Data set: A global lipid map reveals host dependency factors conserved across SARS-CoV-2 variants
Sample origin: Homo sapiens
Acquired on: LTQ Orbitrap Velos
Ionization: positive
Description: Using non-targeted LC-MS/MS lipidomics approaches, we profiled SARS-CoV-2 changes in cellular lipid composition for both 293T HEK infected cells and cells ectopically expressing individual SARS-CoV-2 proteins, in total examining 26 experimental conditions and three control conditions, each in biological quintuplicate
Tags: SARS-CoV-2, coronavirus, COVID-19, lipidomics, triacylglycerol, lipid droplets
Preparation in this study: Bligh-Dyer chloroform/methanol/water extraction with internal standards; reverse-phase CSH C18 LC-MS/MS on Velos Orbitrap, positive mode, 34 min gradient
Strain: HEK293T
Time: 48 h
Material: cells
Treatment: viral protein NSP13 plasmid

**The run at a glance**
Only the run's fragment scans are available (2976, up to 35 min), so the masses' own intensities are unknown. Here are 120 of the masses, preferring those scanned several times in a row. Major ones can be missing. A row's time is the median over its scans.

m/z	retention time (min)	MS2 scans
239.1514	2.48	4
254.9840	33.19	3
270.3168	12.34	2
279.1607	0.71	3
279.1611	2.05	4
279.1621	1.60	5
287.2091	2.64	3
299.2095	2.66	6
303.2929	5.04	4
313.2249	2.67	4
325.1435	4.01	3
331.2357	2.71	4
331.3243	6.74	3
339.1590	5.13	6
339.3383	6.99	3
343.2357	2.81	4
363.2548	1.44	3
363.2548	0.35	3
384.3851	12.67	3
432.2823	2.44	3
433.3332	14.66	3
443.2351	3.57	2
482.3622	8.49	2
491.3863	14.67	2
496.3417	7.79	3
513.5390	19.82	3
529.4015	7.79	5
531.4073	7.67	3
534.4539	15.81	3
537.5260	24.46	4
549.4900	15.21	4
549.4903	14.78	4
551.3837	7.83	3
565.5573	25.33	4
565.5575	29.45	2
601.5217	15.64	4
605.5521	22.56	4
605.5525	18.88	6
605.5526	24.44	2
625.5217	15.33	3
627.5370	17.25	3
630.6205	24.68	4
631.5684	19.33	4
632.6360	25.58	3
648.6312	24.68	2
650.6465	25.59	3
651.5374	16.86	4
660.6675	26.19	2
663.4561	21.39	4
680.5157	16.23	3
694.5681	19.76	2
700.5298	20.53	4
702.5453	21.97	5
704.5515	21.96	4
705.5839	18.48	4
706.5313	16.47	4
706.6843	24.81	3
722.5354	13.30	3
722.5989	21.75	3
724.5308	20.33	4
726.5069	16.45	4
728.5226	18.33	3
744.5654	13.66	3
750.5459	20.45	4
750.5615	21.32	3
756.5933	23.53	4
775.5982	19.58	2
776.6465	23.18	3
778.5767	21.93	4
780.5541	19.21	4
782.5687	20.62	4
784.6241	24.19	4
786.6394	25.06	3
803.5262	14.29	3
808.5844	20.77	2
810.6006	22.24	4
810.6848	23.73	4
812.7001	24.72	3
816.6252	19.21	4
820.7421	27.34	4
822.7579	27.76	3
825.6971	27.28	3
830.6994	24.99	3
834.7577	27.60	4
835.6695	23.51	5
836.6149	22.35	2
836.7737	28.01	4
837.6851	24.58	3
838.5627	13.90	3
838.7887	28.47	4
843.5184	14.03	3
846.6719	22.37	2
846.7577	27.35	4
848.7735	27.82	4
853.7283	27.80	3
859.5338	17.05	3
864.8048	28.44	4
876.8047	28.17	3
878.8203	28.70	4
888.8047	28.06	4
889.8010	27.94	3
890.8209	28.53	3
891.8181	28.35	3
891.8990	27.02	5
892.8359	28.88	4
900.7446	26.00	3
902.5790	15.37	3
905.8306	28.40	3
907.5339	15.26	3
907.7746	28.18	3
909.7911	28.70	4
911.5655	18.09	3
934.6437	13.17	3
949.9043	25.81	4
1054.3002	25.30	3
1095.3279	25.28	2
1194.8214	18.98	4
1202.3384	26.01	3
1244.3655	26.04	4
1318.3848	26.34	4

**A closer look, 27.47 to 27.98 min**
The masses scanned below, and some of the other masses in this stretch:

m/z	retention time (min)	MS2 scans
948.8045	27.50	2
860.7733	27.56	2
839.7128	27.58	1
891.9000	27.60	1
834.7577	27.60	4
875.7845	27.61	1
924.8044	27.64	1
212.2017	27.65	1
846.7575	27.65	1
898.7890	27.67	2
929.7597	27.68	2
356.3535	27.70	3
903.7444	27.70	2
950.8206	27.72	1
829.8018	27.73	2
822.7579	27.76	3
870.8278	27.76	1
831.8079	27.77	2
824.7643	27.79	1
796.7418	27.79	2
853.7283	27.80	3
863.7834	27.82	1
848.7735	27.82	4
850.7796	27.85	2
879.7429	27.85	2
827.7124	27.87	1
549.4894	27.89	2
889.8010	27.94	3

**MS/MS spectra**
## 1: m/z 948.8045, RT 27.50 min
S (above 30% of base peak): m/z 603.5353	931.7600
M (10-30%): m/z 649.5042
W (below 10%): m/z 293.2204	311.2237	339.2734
Ion formula probably C61H106NO6+.
Fragment ions: 311.2237 C18H31O4+; 603.5353 C39H71O4+

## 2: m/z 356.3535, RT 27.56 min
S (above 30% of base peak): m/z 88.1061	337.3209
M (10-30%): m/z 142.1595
The ion is C22H46NO2+.

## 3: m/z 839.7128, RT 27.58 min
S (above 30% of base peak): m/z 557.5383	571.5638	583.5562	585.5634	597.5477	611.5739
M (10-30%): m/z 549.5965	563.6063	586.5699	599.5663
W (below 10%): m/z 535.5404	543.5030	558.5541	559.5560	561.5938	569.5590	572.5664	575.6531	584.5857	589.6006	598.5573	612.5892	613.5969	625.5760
Ion formula probably C52H96NaO6+. Another ion of the same compound would help confirm this.

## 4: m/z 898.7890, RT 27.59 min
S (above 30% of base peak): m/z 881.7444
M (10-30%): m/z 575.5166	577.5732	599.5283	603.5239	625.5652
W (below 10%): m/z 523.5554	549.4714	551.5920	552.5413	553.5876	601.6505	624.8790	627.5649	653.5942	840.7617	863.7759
Ion formula probably C57H104NO6+.

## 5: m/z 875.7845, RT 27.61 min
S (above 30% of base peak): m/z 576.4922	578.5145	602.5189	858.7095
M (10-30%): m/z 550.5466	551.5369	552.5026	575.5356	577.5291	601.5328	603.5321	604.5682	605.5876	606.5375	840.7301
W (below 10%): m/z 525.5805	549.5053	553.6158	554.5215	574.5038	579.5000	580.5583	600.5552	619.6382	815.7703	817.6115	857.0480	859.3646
Ion formula probably C54H103N2O6+. Another ion of the same compound would help confirm this.

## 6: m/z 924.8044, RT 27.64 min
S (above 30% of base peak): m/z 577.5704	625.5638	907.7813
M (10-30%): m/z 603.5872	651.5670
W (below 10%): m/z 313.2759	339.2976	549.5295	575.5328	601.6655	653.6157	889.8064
Ion formula probably C59H106NO6+.
Fragment ions: 313.2759 C19H37O3+; 603.5872 C44H75+; 907.7813 C59H103O6+ (NH3 lost)

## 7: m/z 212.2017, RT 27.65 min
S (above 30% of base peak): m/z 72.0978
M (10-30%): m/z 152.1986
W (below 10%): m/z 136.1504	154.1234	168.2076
Ion formula probably C13H26NO+. Some main peaks are unassigned, so the spectrum may be mixed.

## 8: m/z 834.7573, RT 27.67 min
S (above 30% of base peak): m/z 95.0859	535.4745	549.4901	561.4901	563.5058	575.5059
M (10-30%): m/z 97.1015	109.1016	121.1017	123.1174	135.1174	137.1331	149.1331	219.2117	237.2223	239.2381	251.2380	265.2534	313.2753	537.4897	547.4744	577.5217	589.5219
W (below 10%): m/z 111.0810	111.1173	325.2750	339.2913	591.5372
triacylglycerol; TG 49:2; C52H96O6; [M+NH4]+.
Fragment ions: 95.0859 C7H11+; 97.1015 C7H13+; 109.1016 C8H13+; 111.0810 C7H11O+; 111.1173 C8H15+; 121.1017 C9H13+; 123.1174 C9H15+; 135.1174 C10H15+; 137.1331 C10H17+; 149.1331 C11H17+; 219.2117 C16H27+; 237.2223 C16H29O+; 239.2381 C16H31O+; 251.2380 C17H31O+; 265.2534 C18H33O+; 313.2753 C19H37O3+; 325.2750 C20H37O3+; 339.2913 C21H39O3+; 535.4745 C34H63O4+; 537.4897 C34H65O4+; 547.4744 C35H63O4+; 549.4901 C35H65O4+; 561.4901 C36H65O4+; 563.5058 C36H67O4+; 575.5059 C37H67O4+; 577.5217 C37H69O4+; 589.5219 C38H69O4+; 591.5372 C38H71O4+

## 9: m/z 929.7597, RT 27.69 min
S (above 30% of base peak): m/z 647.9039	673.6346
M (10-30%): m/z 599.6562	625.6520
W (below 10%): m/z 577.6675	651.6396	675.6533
The ion is C59H102NaO6+. This scan alone may not settle the call.

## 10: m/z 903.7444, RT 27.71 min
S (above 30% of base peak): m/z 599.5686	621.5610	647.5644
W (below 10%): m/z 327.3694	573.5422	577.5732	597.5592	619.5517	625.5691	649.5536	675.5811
C57H100NaO6+; most likely C57H100O6 as [M+Na]+. No structure assigned. This scan alone may not settle the call. Confidence 0.90.
Fragment ions: 573.5422 C42H69+; 577.5732 C42H73+; 647.5644 C41H75O5+; 649.5536 C42H74NaO3+

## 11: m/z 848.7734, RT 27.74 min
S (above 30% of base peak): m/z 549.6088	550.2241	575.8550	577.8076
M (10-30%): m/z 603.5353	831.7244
Ion formula probably C53H102NO6+. This scan alone may not settle the call. Some main peaks are unassigned, so the spectrum may be mixed.

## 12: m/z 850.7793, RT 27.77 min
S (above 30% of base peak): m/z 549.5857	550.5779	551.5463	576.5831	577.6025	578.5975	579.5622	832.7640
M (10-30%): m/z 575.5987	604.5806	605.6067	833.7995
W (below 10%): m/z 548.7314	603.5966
Ion formula probably C53H102NO6+. The selected precursor is its M+2 isotope peak.

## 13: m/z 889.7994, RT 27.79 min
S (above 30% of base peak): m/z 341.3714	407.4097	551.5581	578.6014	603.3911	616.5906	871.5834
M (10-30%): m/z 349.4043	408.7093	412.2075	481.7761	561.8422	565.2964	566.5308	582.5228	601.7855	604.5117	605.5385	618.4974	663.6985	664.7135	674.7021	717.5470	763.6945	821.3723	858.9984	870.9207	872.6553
Ion formula probably C55H105N2O6+. Another ion of the same compound would help confirm this.

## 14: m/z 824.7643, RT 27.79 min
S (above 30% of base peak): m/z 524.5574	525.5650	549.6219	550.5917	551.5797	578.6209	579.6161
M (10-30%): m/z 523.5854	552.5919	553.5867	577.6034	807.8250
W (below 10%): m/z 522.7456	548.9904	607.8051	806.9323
Ion formula probably C51H100NO6+. The selected precursor is its M+2 isotope peak.

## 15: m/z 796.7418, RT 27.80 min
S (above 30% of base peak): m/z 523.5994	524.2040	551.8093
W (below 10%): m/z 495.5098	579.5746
Ion formula probably C49H98NO6+. Some main peaks are unassigned, so the spectrum may be mixed.

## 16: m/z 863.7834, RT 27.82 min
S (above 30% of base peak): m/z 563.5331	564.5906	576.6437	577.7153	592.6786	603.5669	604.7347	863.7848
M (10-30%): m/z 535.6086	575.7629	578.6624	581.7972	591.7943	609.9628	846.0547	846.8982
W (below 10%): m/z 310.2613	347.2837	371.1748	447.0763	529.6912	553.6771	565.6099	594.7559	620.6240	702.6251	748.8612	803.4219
Ion formula probably C53H103N2O6+. Another ion of the same compound would help confirm this.

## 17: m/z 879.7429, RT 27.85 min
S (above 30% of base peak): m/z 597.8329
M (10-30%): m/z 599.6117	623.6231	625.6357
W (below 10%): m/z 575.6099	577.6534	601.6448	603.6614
The ion is C55H100NaO6+. This scan alone may not settle the call.

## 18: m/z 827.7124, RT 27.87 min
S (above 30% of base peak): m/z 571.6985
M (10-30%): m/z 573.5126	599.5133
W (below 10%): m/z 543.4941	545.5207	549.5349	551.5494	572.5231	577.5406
Ion formula probably C51H96NaO6+. This scan alone may not settle the call.

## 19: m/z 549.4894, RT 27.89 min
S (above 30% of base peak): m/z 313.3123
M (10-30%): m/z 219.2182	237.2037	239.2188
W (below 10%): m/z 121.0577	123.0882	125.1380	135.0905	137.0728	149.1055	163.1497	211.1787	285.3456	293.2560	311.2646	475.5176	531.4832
Ion formula probably C35H65O4+. Confidence 0.66.
Fragment ions: 313.3123 C20H41O2+

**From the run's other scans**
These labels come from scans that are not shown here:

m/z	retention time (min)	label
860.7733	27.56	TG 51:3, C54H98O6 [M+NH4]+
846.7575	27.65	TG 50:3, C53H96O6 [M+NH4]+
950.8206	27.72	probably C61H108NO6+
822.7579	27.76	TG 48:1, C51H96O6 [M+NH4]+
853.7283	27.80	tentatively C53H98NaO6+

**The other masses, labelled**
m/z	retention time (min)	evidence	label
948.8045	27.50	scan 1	tentatively C61H106NO6+
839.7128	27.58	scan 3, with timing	probably [M+Na]+ of the molecule that gives 834.7577 (TG 49:2)
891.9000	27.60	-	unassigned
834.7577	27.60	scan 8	TG 49:2, C52H96O6 [M+NH4]+
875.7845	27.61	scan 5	tentatively C54H103N2O6+
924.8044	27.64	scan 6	tentatively C59H106NO6+
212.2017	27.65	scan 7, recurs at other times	tentatively C13H26NO+ (the spectrum may be mixed) (perhaps background, or a peak's tail)
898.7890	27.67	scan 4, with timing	probably [M+NH4]+ of the molecule that gives 903.7444 (C57H100O6)
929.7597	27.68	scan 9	probably C59H102NaO6+
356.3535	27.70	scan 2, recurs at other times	probably C22H46NO2+ (perhaps background, or a peak's tail)
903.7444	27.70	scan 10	probably C57H100O6 [M+Na]+
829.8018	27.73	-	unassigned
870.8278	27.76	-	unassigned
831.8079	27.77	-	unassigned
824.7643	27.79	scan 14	perhaps an isotope peak of C51H100NO6+
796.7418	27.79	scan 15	tentatively C49H98NO6+ (the spectrum may be mixed)
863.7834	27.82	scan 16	tentatively C53H103N2O6+
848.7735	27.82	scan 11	tentatively C53H102NO6+ (the spectrum may be mixed)
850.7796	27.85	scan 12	perhaps an isotope peak of C53H102NO6+
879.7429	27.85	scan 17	probably C55H100NaO6+
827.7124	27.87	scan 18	tentatively C51H96NaO6+
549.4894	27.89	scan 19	tentatively C35H65O4+
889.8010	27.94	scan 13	tentatively C55H105N2O6+

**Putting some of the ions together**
- At 27.60 min, 2 masses probably come from one molecule, TG 49:2 (C52H96O6): 834.7577 [M+NH4]+ and 839.7128 [M+Na]+.
- At 27.70 min, 2 masses probably come from one molecule, C57H100O6: 903.7444 [M+Na]+ and 898.7890 [M+NH4]+.